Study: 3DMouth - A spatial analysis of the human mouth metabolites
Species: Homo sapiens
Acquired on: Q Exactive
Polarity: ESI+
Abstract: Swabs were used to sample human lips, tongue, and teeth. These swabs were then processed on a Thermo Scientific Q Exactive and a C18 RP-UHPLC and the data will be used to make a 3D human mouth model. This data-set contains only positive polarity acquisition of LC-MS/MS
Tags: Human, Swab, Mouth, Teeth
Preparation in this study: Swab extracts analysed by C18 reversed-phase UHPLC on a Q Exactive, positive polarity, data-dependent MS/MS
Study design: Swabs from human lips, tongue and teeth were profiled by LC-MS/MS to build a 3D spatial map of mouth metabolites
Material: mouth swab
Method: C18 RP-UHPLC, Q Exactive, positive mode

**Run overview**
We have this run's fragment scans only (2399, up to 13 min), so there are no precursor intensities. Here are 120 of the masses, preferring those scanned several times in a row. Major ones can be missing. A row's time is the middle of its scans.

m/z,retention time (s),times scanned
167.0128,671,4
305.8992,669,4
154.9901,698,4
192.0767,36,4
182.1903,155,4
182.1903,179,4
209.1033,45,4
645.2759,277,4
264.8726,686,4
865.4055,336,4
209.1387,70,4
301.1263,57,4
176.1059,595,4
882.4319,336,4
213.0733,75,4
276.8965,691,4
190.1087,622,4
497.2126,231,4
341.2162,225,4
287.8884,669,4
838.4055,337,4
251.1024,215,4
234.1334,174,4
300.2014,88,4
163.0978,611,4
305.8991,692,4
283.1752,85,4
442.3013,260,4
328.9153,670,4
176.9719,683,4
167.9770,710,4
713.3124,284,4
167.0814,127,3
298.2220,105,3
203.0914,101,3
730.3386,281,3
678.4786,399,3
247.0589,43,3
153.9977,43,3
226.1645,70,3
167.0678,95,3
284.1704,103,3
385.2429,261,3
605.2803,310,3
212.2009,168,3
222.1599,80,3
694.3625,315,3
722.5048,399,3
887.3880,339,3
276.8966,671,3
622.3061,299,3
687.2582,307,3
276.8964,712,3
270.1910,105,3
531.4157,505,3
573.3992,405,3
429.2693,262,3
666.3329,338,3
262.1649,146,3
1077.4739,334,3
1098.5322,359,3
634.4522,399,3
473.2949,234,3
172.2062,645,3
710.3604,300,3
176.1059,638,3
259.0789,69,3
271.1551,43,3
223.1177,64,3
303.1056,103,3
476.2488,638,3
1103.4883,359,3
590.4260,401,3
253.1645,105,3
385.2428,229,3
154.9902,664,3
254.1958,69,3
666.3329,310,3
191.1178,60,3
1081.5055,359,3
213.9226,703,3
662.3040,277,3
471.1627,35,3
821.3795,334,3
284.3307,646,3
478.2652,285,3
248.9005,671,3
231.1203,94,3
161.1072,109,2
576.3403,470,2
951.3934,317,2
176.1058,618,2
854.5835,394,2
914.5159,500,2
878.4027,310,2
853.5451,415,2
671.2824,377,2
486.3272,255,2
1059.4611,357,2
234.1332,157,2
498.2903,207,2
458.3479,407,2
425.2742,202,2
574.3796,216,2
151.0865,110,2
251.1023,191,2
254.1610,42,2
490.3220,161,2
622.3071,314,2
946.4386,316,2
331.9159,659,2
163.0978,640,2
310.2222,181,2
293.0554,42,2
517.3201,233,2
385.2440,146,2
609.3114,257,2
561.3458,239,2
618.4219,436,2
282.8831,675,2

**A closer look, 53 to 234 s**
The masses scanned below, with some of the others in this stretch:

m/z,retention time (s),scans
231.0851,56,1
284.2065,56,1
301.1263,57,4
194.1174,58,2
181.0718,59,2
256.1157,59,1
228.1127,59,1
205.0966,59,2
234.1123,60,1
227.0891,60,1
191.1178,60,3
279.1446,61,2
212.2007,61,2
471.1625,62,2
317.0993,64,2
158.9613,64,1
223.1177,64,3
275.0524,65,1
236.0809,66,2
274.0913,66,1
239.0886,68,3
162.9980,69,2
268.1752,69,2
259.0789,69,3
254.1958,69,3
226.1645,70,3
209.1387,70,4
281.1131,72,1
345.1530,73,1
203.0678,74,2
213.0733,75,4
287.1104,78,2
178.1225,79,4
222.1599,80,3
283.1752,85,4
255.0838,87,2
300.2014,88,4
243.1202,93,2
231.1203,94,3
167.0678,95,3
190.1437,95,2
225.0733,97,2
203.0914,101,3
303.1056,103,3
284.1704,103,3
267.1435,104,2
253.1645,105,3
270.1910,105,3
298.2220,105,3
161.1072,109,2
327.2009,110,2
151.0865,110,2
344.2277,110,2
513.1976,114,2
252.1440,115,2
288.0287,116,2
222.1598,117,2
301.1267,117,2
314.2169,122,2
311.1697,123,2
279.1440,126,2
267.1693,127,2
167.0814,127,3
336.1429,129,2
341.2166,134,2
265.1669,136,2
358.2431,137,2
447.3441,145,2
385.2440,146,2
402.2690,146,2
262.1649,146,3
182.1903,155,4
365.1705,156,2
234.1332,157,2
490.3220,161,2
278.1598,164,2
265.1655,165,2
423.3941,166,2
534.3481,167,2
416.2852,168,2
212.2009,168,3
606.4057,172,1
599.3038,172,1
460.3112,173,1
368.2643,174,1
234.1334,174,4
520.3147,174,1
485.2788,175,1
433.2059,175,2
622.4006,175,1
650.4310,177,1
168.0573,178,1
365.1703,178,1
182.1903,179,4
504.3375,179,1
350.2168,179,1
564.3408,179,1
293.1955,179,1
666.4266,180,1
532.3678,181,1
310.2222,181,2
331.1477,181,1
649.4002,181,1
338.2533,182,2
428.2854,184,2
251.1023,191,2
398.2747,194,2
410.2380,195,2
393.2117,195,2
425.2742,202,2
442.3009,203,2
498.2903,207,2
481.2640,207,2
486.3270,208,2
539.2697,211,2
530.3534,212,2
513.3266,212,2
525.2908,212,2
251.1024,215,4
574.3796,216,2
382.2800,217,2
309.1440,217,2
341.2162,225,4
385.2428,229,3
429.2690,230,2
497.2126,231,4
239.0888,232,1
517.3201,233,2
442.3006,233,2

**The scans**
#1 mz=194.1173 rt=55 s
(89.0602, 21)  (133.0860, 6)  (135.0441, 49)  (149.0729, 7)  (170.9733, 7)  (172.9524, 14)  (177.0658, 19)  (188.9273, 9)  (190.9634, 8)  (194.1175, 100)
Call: Ion formula C11H16NO2+; adduct and structure open.

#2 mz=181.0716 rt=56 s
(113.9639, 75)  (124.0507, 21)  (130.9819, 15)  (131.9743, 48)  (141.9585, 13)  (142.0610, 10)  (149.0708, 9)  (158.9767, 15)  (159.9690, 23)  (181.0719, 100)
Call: Ion formula C7H9N4O2+; adduct and structure open. Much of the strong signal is not assigned to this ion.

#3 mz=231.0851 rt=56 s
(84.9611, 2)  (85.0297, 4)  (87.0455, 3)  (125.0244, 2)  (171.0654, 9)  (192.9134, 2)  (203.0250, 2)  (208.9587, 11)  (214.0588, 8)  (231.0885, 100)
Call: Ion C9H12N4NaO2+, likely [M+Na]+ of C9H12N4O2; structure open. This scan alone may not settle the call. (p = 0.82).
Annotated peaks:
85.0297 = C4H5O2+ (C5H7N4Na lost)
87.0455 = C4H7O2+ (C5H5N4Na lost)
171.0654 = C7H8N4Na+ (C2H4O2 lost)
214.0588 = C9H9N3NaO2+ (NH3 lost)
231.0885 = precursor

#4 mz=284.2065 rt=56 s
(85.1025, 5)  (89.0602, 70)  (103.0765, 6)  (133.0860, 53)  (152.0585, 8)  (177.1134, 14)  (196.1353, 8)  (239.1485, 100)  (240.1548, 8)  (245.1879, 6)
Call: Tentatively 3,6,9,12,15-Pentaoxaheptadecan-1-ol, CCOCCOCCOCCOCCOCCO (C12H26O6, [M+NH4]+). (p = 0.53). Likely class: Organooxygen compounds.
Annotated peaks:
85.1025 = C6H13+
89.0602 = C4H9O2+
103.0765 = C5H11O2+
196.1353 = C11H18NO2+
239.1485 = C10H23O6+ (C2H7N lost)
Possible structures for C12H26O6 [M+NH4]+ (probability):
3,6,9,12,15-Pentaoxaheptadecan-1-ol, CCOCCOCCOCCOCCOCCO (0.53)
something else (0.47)

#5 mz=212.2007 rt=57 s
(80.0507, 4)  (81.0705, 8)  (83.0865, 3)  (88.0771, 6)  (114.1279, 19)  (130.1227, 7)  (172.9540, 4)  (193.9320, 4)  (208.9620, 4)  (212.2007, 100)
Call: Ion C13H26NO+, likely [M+H]+ of C13H25NO; structure open. (p = 0.90).
Annotated peaks:
80.0507 = C5H6N+
81.0705 = C6H9+ (C7H17NO lost)
83.0865 = C6H11+ (C7H15NO lost)
88.0771 = C4H10NO+ (C9H16 lost)
114.1279 = C7H16N+ (C6H10O lost)
130.1227 = C7H16NO+ (C6H10 lost)
212.2007 = precursor
Possible structures for C13H25NO [M+H]+ (probability):
N-cyclohexyl-N,4-dimethylpentanamide, CC(C)CCC(=O)N(C)C1CCCCC1 (0.13)
something else (0.87)

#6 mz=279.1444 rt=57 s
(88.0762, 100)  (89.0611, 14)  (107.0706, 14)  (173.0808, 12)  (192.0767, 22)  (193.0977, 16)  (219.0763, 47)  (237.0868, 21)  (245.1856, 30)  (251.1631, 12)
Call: Ion C13H19N4O3+, likely [M+H]+ of C13H18N4O3; structure open. (p = 0.86).
Annotated peaks:
88.0762 = C4H10NO+ (C9H9N3O2 lost)
107.0706 = C4H11O3+ (C9H8N4 lost)
192.0767 = C9H10N3O2+ (C4H9NO lost)
193.0977 = C10H13N2O2+ (C3H6N2O lost)
219.0763 = C11H11N2O3+ (C2H8N2 lost)

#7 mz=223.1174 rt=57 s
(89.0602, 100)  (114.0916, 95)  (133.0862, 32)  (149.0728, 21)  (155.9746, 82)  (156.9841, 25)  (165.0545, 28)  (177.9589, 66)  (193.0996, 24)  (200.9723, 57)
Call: Ion C9H19O6+, likely [M+H]+ of C9H18O6; structure open. Much of the strong signal is not assigned to this ion.

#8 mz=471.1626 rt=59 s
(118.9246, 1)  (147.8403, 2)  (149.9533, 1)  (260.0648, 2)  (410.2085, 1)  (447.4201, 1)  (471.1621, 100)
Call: Ion formula C20H32KO10+; adduct and structure open. This ion alone may not settle the call.

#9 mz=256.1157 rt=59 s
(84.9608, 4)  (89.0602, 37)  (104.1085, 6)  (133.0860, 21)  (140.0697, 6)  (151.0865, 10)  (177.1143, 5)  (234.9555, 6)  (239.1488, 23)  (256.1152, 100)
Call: Ion C10H19NNaO5+, likely [M+Na]+ of C10H19NO5; structure open. This scan alone may not settle the call. (p = 0.85).
Annotated peaks:
89.0602 = C4H9O2+ (C6H10NNaO3 lost)
104.1085 = C5H14NO+ (C5H5NaO4 lost)
177.1143 = C8H17O4+ (C2H2NNaO lost)
256.1152 = precursor

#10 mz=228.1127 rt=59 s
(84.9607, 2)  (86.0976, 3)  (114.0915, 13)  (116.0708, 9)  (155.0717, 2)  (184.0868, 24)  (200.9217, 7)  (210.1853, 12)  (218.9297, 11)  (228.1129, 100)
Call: Ion formula probably C11H15N3NaO+. This ion alone may not settle the call.

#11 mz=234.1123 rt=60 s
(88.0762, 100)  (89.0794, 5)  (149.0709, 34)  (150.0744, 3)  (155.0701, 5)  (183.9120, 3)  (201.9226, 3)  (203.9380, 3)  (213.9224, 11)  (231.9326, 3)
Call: Ion formula probably C13H16NO3+. (p = 0.56).
Annotated peaks:
88.0762 = C4H10NO+ (C9H6O2 lost)

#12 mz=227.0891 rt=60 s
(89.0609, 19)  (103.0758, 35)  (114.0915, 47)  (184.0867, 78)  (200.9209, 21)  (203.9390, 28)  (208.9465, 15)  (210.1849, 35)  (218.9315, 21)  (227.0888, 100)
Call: Likely inorganic or metal-containing ion. This scan alone may not settle the call. (p = 0.78)

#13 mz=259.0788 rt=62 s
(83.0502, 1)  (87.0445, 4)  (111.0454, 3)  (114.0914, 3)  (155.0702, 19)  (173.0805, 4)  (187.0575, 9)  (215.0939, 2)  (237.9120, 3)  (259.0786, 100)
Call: Ion formula probably C9H16NaO7+. This ion alone may not settle the call. (p = 0.56).
Annotated peaks:
83.0502 = C5H7O+ (C4H9NaO6 lost)
87.0445 = C4H7O2+ (C5H9NaO5 lost)
111.0454 = C6H7O2+
187.0575 = C6H12NaO5+ (C3H4O2 lost)
259.0786 = precursor

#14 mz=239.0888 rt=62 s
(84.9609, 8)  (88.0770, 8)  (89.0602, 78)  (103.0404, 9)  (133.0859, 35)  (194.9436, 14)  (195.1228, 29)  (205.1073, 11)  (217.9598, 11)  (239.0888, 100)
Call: Tentatively Lactone G (AA-DEG), O=C1CCCCC(=O)OCCOCCO1 (C10H16O5, [M+Na]+). This ion alone may not settle the call. (p = 0.58).
Annotated peaks:
89.0602 = C4H9O2+ (C6H7NaO3 lost)
103.0404 = C4H7O3+ (C6H9NaO2 lost)
239.0888 = precursor

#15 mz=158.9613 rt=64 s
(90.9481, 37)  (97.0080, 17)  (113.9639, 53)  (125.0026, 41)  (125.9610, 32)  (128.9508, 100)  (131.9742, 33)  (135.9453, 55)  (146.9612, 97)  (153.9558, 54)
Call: Likely salt cluster ion. (p = 0.80)

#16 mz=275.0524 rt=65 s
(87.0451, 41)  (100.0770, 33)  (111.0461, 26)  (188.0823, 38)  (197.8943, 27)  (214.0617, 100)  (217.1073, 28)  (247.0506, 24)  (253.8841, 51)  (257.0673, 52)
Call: Small ions: 111.0461 C6H7O2+, 87.0451 C4H7O2+. No confident formula. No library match.

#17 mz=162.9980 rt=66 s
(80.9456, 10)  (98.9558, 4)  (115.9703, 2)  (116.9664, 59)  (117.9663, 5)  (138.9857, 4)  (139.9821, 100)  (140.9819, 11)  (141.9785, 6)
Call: Likely inorganic or metal-containing ion. (p = 0.80)

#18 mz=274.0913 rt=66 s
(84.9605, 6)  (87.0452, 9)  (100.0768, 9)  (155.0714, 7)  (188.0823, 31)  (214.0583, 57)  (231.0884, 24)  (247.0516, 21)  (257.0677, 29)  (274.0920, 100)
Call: Ion C10H13N5NaO3+, likely [M+Na]+ of C10H13N5O3; structure open. This ion alone may not settle the call. (p = 0.79).
Annotated peaks:
87.0452 = C4H7O2+ (C6H6N5NaO lost)
100.0768 = C5H10NO+ (C5H3N4NaO2 lost)
214.0583 = C9H9N3NaO2+ (CH4N2O lost)
231.0884 = C9H12N4NaO2+ (HNCO lost)
257.0677 = C10H10N4NaO3+ (NH3 lost)
274.0920 = precursor

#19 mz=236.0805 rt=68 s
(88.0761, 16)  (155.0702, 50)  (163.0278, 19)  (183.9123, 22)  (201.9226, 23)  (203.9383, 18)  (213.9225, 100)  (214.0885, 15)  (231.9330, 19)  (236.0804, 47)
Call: Small ions: 88.0761 C4H10NO+. No confident formula. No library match.

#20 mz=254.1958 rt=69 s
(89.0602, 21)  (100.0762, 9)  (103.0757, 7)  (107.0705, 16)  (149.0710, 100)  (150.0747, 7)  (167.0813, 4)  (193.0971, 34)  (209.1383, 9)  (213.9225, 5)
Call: Ion formula probably C11H28NO5+. This scan alone may not settle the call. Much of the strong signal is not assigned to this ion.

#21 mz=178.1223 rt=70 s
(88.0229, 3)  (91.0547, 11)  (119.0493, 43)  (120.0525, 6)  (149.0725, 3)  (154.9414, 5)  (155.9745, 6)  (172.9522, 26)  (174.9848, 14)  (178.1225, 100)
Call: Ion formula C11H16NO+; adduct and structure open.

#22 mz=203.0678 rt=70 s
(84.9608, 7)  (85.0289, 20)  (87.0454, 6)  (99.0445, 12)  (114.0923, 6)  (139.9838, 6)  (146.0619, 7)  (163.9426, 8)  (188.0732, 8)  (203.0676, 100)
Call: Small ions: 87.0454 C4H7O2+. No confident formula. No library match.

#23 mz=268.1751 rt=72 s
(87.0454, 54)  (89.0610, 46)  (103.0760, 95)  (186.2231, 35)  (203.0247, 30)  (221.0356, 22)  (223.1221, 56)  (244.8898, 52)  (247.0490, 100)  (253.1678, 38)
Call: Ion C11H26NO6+, likely [M+NH4]+ of C11H22O6; structure open. Much of the strong signal is not assigned to this ion.

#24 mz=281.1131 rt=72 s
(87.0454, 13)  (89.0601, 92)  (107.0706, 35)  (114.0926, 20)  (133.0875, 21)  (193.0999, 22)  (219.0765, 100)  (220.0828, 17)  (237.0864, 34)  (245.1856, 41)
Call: Ion formula probably C13H17N2O5+. This scan alone may not settle the call. (p = 0.70).
Annotated peaks:
87.0454 = C4H7O2+ (C9H10N2O3 lost)
89.0601 = C4H9O2+ (C9H8N2O3 lost)
107.0706 = C4H11O3+ (C9H6N2O2 lost)
114.0926 = C6H12NO+ (C7H5NO4 lost)
193.0999 = C10H13N2O2+ (C3H4O3 lost)
219.0765 = C11H11N2O3+ (C2H6O2 lost)
237.0864 = C11H13N2O4+ (C2H4O lost)
Possible structures for C13H18N2O6 [M+H-H2O]+ (probability):
Cc1ccc(NC(=O)OCCO)cc1NC(=O)OCCO (0.16)
something else (0.84)

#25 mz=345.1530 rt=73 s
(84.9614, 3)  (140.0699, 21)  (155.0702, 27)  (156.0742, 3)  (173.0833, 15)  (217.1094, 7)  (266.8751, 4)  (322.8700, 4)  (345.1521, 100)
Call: Ion formula probably C14H26NaO8+. This ion alone may not settle the call. (p = 0.87).
Annotated peaks:
173.0833 = C8H13O4+ (C6H13NaO4 lost)
217.1094 = C10H17O5+ (C4H9NaO3 lost)
345.1521 = precursor

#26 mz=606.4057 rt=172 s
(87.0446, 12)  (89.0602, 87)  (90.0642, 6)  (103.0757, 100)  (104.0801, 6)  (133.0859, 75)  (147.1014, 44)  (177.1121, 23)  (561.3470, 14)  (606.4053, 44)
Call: Ion C27H60NO13+, likely [M+NH4]+ of C27H56O13; structure open. (p = 0.73). Likely class: Organooxygen compounds.
Annotated peaks:
87.0446 = C4H7O2+
89.0602 = C4H9O2+
103.0757 = C5H11O2+
147.1014 = C7H15O3+
177.1121 = C8H17O4+
561.3470 = C25H53O13+ (C2H7N lost)
606.4053 = precursor
Possible structures for C27H56O13 [M+NH4]+ (probability):
CCOCCOCCOCCOCCOCCOCCOCCOCCOCCOCCOCCOCCOC (0.40)
CCCOCCOCCOCCOCCOCCOCCOCCOCCOCCOCCOCCOCCO (0.06)
something else (0.54)

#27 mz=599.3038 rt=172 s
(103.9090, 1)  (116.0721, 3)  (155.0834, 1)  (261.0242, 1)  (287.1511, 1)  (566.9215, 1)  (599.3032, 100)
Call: Ion formula probably C25H52KO13+. This ion alone may not settle the call.

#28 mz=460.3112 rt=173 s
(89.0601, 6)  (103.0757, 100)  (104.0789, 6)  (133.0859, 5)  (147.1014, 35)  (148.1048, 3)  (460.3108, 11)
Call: Tentatively COCCOCCOCCOCCOCCOCCOCCOCCOCCOC (C20H42O10, [M+NH4]+). (p = 0.64). Likely class: Organooxygen compounds.
Annotated peaks:
89.0601 = C4H9O2+
103.0757 = C5H11O2+
147.1014 = C7H15O3+
460.3108 = precursor
Possible structures for C20H42O10 [M+NH4]+ (probability):
COCCOCCOCCOCCOCCOCCOCCOCCOCCOC (0.64)
something else (0.36)

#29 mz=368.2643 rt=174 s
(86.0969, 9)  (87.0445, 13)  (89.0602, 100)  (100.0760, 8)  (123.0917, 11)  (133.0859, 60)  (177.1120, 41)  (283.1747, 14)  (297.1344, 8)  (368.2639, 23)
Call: Ion formula probably C17H38NO7+. This ion alone may not settle the call. (p = 0.62).
Annotated peaks:
86.0969 = C5H12N+
87.0445 = C4H7O2+
89.0602 = C4H9O2+
100.0760 = C5H10NO+
177.1120 = C8H17O4+ (C9H21NO3 lost)
283.1747 = C12H27O7+ (C5H11N lost)
368.2639 = precursor

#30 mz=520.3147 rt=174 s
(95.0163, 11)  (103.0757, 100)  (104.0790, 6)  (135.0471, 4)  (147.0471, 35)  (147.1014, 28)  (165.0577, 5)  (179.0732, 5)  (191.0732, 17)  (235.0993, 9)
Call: Ion formula probably C22H50NO10S+. (p = 0.85).
Annotated peaks:
95.0163 = C2H7O2S+
103.0757 = C5H11O2+
135.0471 = C5H11O2S+
147.0471 = C6H11O2S+
147.1014 = C7H15O3+
165.0577 = C6H13O3S+
179.0732 = C7H15O3S+

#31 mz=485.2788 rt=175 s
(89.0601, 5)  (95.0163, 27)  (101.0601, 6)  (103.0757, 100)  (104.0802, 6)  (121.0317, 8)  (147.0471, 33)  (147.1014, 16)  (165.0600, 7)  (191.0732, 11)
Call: Small ions: 89.0601 C4H9O2+. Ranked ion formulas (unconfirmed): C22H45O9S+, score 0.25. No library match.

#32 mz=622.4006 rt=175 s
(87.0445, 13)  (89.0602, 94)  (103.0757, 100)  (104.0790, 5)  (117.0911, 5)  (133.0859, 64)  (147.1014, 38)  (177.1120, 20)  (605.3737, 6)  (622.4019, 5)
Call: Tentatively COCCOCCOCCOCCOCCOCCOCCOCCOCCOCCOCCOCCOCCO (C27H56O14, [M+NH4]+). (p = 0.65). Likely class: Organooxygen compounds.
Annotated peaks:
87.0445 = C4H7O2+
89.0602 = C4H9O2+
103.0757 = C5H11O2+
117.0911 = C6H13O2+
147.1014 = C7H15O3+
177.1120 = C8H17O4+
605.3737 = C27H57O14+ (NH3 lost)
622.4019 = precursor
Possible structures for C27H56O14 [M+NH4]+ (probability):
COCCOCCOCCOCCOCCOCCOCCOCCOCCOCCOCCOCCOCCO (0.65)
something else (0.35)

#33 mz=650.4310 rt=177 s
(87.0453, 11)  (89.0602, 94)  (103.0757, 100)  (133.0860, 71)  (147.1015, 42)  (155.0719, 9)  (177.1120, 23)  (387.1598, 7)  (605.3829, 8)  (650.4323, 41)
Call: Ion C29H64NO14+, likely [M+NH4]+ of C29H60O14; structure open. (p = 0.86). Likely class: Organooxygen compounds.
Annotated peaks:
87.0453 = C4H7O2+
89.0602 = C4H9O2+
103.0757 = C5H11O2+
147.1015 = C7H15O3+
177.1120 = C8H17O4+
605.3829 = C27H57O14+ (C2H7N lost)
650.4323 = precursor

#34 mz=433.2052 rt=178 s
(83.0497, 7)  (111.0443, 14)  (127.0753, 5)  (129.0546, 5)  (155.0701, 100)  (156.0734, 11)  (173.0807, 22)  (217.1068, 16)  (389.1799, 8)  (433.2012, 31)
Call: Tentatively 1,4,7,14,17,20-hexaoxacyclohexacosane-8,13,21,26-tetrone, O=C1CCCCC(=O)OCCOCCOC(=O)CCCCC(=O)OCCOCCO1 (C20H32O10, [M+H]+). (p = 0.67). Likely class: Carboxylic acids and derivatives.
Annotated peaks:
83.0497 = C5H7O+
111.0443 = C6H7O2+
127.0753 = C7H11O2+
129.0546 = C6H9O3+
173.0807 = C8H13O4+
217.1068 = C10H17O5+
389.1799 = C18H29O9+ (C2H4O lost)
Possible structures for C20H32O10 [M+H]+ (probability):
1,4,7,14,17,20-hexaoxacyclohexacosane-8,13,21,26-tetrone, O=C1CCCCC(=O)OCCOCCOC(=O)CCCCC(=O)OCCOCCO1 (0.67)
something else (0.33)

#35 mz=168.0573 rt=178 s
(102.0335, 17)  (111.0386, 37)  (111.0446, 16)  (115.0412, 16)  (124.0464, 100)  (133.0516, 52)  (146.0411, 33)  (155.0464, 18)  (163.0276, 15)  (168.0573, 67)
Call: Ion formula probably C9H11ClN+. Possibly formed in the source. Much of the strong signal is not assigned to this ion.

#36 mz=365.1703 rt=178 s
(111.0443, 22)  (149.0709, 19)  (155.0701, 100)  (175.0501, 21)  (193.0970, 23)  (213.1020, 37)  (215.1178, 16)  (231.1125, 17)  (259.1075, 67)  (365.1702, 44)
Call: Ion C18H25N2O6+, likely [M+H]+ of C18H24N2O6; structure open. (p = 0.89).
Annotated peaks:
111.0443 = C6H7O2+
149.0709 = C8H9N2O+
175.0501 = C9H7N2O2+ (C9H18O4 lost)
193.0970 = C10H13N2O2+ (C8H12O4 lost)
213.1020 = C13H13N2O+ (C5H12O5 lost)
215.1178 = C13H15N2O+ (C5H10O5 lost)
231.1125 = C13H15N2O2+ (C5H10O4 lost)
259.1075 = C14H15N2O3+ (C4H10O3 lost)
365.1702 = precursor

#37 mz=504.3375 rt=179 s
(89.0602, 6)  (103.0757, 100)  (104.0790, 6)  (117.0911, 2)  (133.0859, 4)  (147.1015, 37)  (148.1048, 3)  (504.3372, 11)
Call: Tentatively COCCOCCOCCOCCOCCOCCOCCOCCOCCOCCOC (C22H46O11, [M+NH4]+). (p = 0.61). Likely class: Organooxygen compounds.
Annotated peaks:
89.0602 = C4H9O2+
103.0757 = C5H11O2+
147.1015 = C7H15O3+
504.3372 = precursor
Possible structures for C22H46O11 [M+NH4]+ (probability):
COCCOCCOCCOCCOCCOCCOCCOCCOCCOCCOC (0.61)
something else (0.39)

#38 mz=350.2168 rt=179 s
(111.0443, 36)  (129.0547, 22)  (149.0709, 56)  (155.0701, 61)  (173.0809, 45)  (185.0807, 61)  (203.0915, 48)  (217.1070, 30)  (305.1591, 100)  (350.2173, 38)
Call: Precursor loses C2H7N to 305.1591. Ranked ion formulas (unconfirmed): C16H32NO7+, score 0.59. If C16H32NO7+: fragments: 305.1591 C14H25O7+, 217.1070 C10H17O5+, 203.0915 C9H15O5+, 185.0807 C9H13O4+, 173.0809 C8H13O4+, 129.0547 C6H9O3+, 111.0443 C6H7O2+. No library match.

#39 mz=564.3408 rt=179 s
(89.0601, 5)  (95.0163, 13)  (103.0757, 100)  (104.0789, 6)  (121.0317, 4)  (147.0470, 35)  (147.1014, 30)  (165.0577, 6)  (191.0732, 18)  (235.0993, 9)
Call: Ion formula probably C24H54NO11S+. (p = 0.86).
Annotated peaks:
89.0601 = C4H9O2+
95.0163 = C2H7O2S+
103.0757 = C5H11O2+
121.0317 = C4H9O2S+
147.0470 = C6H11O2S+
147.1014 = C7H15O3+
165.0577 = C6H13O3S+

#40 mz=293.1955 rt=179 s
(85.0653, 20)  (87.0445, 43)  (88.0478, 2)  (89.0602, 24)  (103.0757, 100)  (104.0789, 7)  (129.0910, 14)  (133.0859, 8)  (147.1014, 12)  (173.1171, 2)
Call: Ion C14H29O6+, likely [M+H]+ of C14H28O6; structure open. (p = 0.84).
Annotated peaks:
85.0653 = C5H9O+
87.0445 = C4H7O2+
89.0602 = C4H9O2+
103.0757 = C5H11O2+ (C9H18O4 lost)
129.0910 = C7H13O2+ (C7H16O4 lost)
147.1014 = C7H15O3+ (C7H14O3 lost)
Possible structures for C14H28O6 [M+H]+ (probability):
C=CCOCCOCCOCCOCCOCCOC (0.47)
2,12-dimethyl-1,4,7,10,13,16-hexaoxacyclooctadecane, CC1COCCOCCOCC(C)OCCOCCO1 (0.03)
something else (0.50)

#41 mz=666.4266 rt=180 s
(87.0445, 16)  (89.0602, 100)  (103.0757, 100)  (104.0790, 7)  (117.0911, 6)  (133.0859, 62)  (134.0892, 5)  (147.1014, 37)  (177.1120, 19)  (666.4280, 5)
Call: Likely COCCOCCOCCOCCOCCOCCOCCOCCOCCOCCOCCOCCOCCOCCO (C29H60O15, [M+NH4]+). (p = 0.72). Likely class: Organooxygen compounds.
Annotated peaks:
87.0445 = C4H7O2+
89.0602 = C4H9O2+
103.0757 = C5H11O2+
117.0911 = C6H13O2+
147.1014 = C7H15O3+
177.1120 = C8H17O4+
666.4280 = precursor
Possible structures for C29H60O15 [M+NH4]+ (probability):
COCCOCCOCCOCCOCCOCCOCCOCCOCCOCCOCCOCCOCCOCCO (0.72)
something else (0.28)

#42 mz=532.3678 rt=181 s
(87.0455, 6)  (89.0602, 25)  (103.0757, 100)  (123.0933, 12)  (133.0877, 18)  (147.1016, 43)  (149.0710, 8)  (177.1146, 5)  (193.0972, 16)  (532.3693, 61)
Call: Ion formula probably C24H54NO11+. (p = 0.54).
Annotated peaks:
87.0455 = C4H7O2+
89.0602 = C4H9O2+
103.0757 = C5H11O2+
147.1016 = C7H15O3+
177.1146 = C8H17O4+
532.3693 = precursor
Possible structures for C24H50O11 [M+NH4]+ (probability):
COCCOCCOCCOCCOCCOCCOCCOCCOCCOCCOC(C)C (0.38)
something else (0.62)

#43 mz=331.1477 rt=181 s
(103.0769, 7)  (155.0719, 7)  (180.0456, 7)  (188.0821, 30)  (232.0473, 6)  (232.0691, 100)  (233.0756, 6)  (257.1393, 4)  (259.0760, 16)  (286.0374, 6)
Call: Ranked ion formulas (unconfirmed): C18H20FN2O3+, score 0.09. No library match.

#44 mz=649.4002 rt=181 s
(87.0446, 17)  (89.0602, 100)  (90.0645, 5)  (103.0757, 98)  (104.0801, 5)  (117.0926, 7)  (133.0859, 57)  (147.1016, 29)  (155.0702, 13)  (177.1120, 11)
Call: Comes out with scan 41, and the two masses fit one molecule, C29H60O15, as [M+NH4]+ there and [M+H]+ here. Tentatively COCCOCCOCCOCCOCCOCCOCCOCCOCCOCCOCCOCCOCCOCCO or a related isomer (C29H60O15, [M+H]+). (p = 0.52).
Annotated peaks:
87.0446 = C4H7O2+
89.0602 = C4H9O2+
103.0757 = C5H11O2+
117.0926 = C6H13O2+
147.1016 = C7H15O3+
177.1120 = C8H17O4+
Possible structures for C29H60O15 [M+H]+ (probability):
COCCOCCOCCOCCOCCOCCOCCOCCOCCOCCOCCOCCOCCOCCO (0.40)
something else (0.60)

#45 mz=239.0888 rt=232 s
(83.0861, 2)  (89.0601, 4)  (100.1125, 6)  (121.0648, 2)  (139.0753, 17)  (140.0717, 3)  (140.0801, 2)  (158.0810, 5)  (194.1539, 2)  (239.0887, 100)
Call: Tentatively Lactone G (AA-DEG), O=C1CCCCC(=O)OCCOCCO1 (C10H16O5, [M+Na]+). This ion alone may not settle the call. (p = 0.58).
Annotated peaks:
83.0861 = C6H11+ (C4H5NaO5 lost)
89.0601 = C4H9O2+ (C6H7NaO3 lost)
121.0648 = C8H9O+
239.0887 = precursor

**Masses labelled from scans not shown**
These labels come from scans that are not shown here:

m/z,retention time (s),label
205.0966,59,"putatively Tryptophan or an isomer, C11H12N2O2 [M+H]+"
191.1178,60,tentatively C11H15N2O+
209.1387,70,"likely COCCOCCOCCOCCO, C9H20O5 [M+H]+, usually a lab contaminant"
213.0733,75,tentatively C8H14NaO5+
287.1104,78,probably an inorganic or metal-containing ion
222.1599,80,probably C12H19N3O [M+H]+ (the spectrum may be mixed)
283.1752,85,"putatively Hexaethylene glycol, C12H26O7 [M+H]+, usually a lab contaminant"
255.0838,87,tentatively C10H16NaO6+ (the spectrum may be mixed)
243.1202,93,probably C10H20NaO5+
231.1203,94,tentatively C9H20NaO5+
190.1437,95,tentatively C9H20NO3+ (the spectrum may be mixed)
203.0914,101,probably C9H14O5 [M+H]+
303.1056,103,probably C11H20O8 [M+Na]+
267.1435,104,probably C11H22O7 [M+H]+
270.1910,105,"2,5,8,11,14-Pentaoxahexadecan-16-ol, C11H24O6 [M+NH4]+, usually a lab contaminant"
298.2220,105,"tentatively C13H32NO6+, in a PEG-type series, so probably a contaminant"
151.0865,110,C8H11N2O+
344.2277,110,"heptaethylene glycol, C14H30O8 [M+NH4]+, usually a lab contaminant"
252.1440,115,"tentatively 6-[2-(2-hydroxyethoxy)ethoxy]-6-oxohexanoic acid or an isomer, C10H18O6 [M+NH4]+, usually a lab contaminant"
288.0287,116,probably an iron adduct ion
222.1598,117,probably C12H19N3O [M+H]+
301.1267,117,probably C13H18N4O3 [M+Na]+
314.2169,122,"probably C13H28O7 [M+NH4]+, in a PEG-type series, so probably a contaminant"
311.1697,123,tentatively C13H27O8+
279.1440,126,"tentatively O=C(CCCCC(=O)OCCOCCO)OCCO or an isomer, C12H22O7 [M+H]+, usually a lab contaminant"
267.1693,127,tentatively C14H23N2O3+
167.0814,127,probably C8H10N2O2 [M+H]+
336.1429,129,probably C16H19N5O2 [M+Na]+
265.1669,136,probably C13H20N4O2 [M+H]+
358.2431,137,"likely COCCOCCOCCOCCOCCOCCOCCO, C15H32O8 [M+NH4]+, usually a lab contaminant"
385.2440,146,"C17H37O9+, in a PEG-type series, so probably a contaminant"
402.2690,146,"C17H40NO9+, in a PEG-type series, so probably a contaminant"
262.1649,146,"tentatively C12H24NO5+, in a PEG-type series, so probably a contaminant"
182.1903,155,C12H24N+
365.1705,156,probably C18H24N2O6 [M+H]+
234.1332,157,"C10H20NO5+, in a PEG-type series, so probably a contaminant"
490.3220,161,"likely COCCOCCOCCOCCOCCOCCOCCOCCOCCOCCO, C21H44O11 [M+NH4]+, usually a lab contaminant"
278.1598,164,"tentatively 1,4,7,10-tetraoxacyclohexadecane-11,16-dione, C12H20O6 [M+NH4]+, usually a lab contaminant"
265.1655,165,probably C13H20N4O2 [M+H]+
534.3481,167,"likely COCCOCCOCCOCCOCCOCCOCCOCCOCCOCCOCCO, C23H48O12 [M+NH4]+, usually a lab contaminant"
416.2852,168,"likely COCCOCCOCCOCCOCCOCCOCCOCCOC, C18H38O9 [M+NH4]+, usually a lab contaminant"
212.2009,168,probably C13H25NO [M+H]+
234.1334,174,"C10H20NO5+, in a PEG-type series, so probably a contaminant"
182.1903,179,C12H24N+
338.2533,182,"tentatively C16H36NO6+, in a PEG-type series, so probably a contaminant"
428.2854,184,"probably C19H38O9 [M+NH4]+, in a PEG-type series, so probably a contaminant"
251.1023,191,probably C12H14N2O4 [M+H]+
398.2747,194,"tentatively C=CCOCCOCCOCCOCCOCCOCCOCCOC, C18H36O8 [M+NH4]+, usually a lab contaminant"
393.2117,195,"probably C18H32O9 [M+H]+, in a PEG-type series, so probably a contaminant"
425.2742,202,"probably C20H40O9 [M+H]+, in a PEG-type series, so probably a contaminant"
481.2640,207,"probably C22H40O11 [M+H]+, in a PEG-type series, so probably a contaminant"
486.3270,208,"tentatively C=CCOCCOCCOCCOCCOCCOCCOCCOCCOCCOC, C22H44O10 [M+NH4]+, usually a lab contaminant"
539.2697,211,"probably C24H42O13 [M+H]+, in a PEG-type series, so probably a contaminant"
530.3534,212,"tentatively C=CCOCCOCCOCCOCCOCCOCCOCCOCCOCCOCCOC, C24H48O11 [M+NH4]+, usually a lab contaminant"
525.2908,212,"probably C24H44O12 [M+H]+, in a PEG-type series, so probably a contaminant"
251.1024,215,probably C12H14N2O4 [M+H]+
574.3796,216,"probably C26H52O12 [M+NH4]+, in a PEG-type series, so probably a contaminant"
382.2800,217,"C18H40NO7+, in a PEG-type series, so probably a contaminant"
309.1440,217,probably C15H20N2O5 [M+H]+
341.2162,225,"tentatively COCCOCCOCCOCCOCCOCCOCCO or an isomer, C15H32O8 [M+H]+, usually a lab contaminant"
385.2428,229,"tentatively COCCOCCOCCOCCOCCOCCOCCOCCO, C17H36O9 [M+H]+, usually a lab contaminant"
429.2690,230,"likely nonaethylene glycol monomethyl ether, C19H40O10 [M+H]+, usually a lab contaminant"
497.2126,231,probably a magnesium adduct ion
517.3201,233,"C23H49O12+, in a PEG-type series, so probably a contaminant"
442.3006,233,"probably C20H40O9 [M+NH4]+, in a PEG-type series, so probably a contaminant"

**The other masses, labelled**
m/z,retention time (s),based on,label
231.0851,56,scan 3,probably C9H12N4O2 [M+Na]+
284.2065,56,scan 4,"tentatively 3,6,9,12,15-Pentaoxaheptadecan-1-ol, C12H26O6 [M+NH4]+, usually a lab contaminant"
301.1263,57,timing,probably [M+Na]+ of the molecule that gives 279.1446 (C13H18N4O3)
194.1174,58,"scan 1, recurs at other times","probably C11H16NO2+ (perhaps background, or a peak's tail)"
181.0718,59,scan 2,probably C7H9N4O2+ (the spectrum may be mixed)
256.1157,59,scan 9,probably C10H19NO5 [M+Na]+
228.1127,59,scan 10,tentatively C11H15N3NaO+
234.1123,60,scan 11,tentatively C13H16NO3+
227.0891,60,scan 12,probably an inorganic or metal-containing ion
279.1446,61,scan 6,probably C13H18N4O3 [M+H]+
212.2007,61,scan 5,probably C13H25NO [M+H]+
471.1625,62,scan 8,probably C20H32KO10+
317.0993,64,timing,probably [M+K]+ of the molecule that gives 279.1446 (C13H18N4O3)
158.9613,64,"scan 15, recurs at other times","probably a salt cluster ion (perhaps background, or a peak's tail)"
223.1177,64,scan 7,probably C9H18O6 [M+H]+ (the spectrum may be mixed)
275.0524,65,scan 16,unassigned
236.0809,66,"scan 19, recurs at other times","unassigned (perhaps background, or a peak's tail)"
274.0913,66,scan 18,probably C10H13N5O3 [M+Na]+
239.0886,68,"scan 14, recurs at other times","tentatively Lactone G (AA-DEG), C10H16O5 [M+Na]+, usually a lab contaminant (perhaps background, or a peak's tail)"
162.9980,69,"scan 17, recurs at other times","probably an inorganic or metal-containing ion (perhaps background, or a peak's tail)"
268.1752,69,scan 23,probably C11H22O6 [M+NH4]+ (the spectrum may be mixed)
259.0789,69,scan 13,tentatively C9H16NaO7+
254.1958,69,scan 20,tentatively C11H28NO5+ (the spectrum may be mixed)
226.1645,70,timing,"probably [M+NH4]+ of the molecule that gives 209.1387 (likely COCCOCCOCCOCCO), usually a lab contaminant"
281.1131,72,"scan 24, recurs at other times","tentatively C13H17N2O5+ (perhaps background, or a peak's tail)"
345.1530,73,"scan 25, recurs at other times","tentatively C14H26NaO8+ (perhaps background, or a peak's tail)"
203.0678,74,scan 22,unassigned
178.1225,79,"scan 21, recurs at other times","probably C11H16NO+ (perhaps background, or a peak's tail)"
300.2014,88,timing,"probably [M+NH4]+ of the molecule that gives 283.1752 (putatively Hexaethylene glycol), usually a lab contaminant"
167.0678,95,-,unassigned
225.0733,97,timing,probably [M+Na]+ of the molecule that gives 203.0914 (C9H14O5)
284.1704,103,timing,probably [M+NH4]+ of the molecule that gives 267.1435 (C11H22O7)
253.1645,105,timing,"probably [M+H]+ of the molecule that gives 270.1910 (2,5,8,11,14-Pentaoxahexadecan-16-ol), usually a lab contaminant"
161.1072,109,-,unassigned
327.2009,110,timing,"probably [M+H]+ of the molecule that gives 344.2277 (heptaethylene glycol), usually a lab contaminant"
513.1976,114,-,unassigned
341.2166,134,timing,"probably [M+H]+ of the molecule that gives 358.2431 (likely COCCOCCOCCOCCOCCOCCOCCO), usually a lab contaminant"
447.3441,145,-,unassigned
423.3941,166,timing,probably [2M+H]+ of the molecule that gives 212.2009 (C13H25NO)
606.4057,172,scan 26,"probably C27H56O13 [M+NH4]+, in a PEG-type series, so probably a contaminant"
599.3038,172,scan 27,tentatively C25H52KO13+
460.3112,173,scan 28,"tentatively COCCOCCOCCOCCOCCOCCOCCOCCOCCOC, C20H42O10 [M+NH4]+, usually a lab contaminant"
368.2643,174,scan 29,tentatively C17H38NO7+
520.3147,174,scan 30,tentatively C22H50NO10S+
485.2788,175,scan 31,unassigned
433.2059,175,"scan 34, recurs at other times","tentatively 1,4,7,14,17,20-hexaoxacyclohexacosane-8,13,21,26-tetrone, C20H32O10 [M+H]+, usually a lab contaminant (perhaps background, or a peak's tail)"
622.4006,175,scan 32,"tentatively COCCOCCOCCOCCOCCOCCOCCOCCOCCOCCOCCOCCOCCO, C27H56O14 [M+NH4]+, usually a lab contaminant"
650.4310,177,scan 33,"probably C29H60O14 [M+NH4]+, in a PEG-type series, so probably a contaminant"
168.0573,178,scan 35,tentatively C9H11ClN+ (the spectrum may be mixed)
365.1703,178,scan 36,probably C18H24N2O6 [M+H]+
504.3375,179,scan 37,"tentatively COCCOCCOCCOCCOCCOCCOCCOCCOCCOCCOC, C22H46O11 [M+NH4]+, usually a lab contaminant"
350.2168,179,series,"probably an ethoxylated polymer, in a series 44.026 Da apart in neutral mass"
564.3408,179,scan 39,tentatively C24H54NO11S+
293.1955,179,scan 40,"probably C14H28O6 [M+H]+, in a PEG-type series, so probably a contaminant"
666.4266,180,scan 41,"likely COCCOCCOCCOCCOCCOCCOCCOCCOCCOCCOCCOCCOCCOCCO, C29H60O15 [M+NH4]+, usually a lab contaminant"
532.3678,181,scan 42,tentatively C24H54NO11+
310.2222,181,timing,"probably [M+NH4]+ of the molecule that gives 293.1955 (C14H28O6), in a PEG-type series, so probably a contaminant"
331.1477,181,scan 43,unassigned
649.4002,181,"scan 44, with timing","probably [M+H]+ of the molecule that gives 666.4266 (likely COCCOCCOCCOCCOCCOCCOCCOCCOCCOCCOCCOCCOCCOCCO), usually a lab contaminant"
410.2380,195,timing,"probably [M+NH4]+ of the molecule that gives 393.2117 (C18H32O9), in a PEG-type series, so probably a contaminant"
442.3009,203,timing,"probably [M+NH4]+ of the molecule that gives 425.2742 (C20H40O9), in a PEG-type series, so probably a contaminant"
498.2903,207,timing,"probably [M+NH4]+ of the molecule that gives 481.2640 (C22H40O11), in a PEG-type series, so probably a contaminant"
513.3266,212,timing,"probably [M+H]+ of the molecule that gives 530.3534 (tentatively C=CCOCCOCCOCCOCCOCCOCCOCCOCCOCCOCCOC), usually a lab contaminant"
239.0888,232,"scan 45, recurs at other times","tentatively Lactone G (AA-DEG), C10H16O5 [M+Na]+, usually a lab contaminant (perhaps background, or a peak's tail)"

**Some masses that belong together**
- At 61 s, 3 masses probably come from one molecule, C13H18N4O3: 279.1446 [M+H]+, 301.1263 [M+Na]+ and 317.0993 [M+K]+.
- At 70 s, 2 masses probably come from one molecule, likely COCCOCCOCCOCCO (C9H20O5), usually a lab contaminant: 209.1387 [M+H]+ and 226.1645 [M+NH4]+.
- At 85 s, 2 masses probably come from one molecule, putatively Hexaethylene glycol (C12H26O7), usually a lab contaminant: 283.1752 [M+H]+ and 300.2014 [M+NH4]+.
- At 101 s, 2 masses probably come from one molecule, C9H14O5: 203.0914 [M+H]+ and 225.0733 [M+Na]+.
- At 104 s, 2 masses probably come from one molecule, C11H22O7: 267.1435 [M+H]+ and 284.1704 [M+NH4]+.
- At 105 s, 2 masses probably come from one molecule, 2,5,8,11,14-Pentaoxahexadecan-16-ol (C11H24O6), usually a lab contaminant: 270.1910 [M+NH4]+ and 253.1645 [M+H]+.
- At 110 s, 2 masses probably come from one molecule, heptaethylene glycol (C14H30O8), usually a lab contaminant: 344.2277 [M+NH4]+ and 327.2009 [M+H]+.
- At 137 s, 2 masses probably come from one molecule, likely COCCOCCOCCOCCOCCOCCOCCO (C15H32O8), usually a lab contaminant: 358.2431 [M+NH4]+ and 341.2166 [M+H]+.
- At 168 s, 2 masses probably come from one molecule, C13H25NO: 212.2009 [M+H]+ and 423.3941 [2M+H]+.
- At 179 s, 2 masses probably come from one molecule, C14H28O6, in a PEG-type series, so probably a contaminant: 293.1955 [M+H]+ and 310.2222 [M+NH4]+.
- At 180 s, 2 masses probably come from one molecule, likely COCCOCCOCCOCCOCCOCCOCCOCCOCCOCCOCCOCCOCCOCCO (C29H60O15), usually a lab contaminant: 666.4266 [M+NH4]+ and 649.4002 [M+H]+.
- At 195 s, 2 masses probably come from one molecule, C18H32O9, in a PEG-type series, so probably a contaminant: 393.2117 [M+H]+ and 410.2380 [M+NH4]+.
- At 202 s, 2 masses probably come from one molecule, C20H40O9, in a PEG-type series, so probably a contaminant: 425.2742 [M+H]+ and 442.3009 [M+NH4]+.
- At 207 s, 2 masses probably come from one molecule, C22H40O11, in a PEG-type series, so probably a contaminant: 481.2640 [M+H]+ and 498.2903 [M+NH4]+.
- At 212 s, 2 masses probably come from one molecule, tentatively C=CCOCCOCCOCCOCCOCCOCCOCCOCCOCCOCCOC (C24H48O11), usually a lab contaminant: 530.3534 [M+NH4]+ and 513.3266 [M+H]+.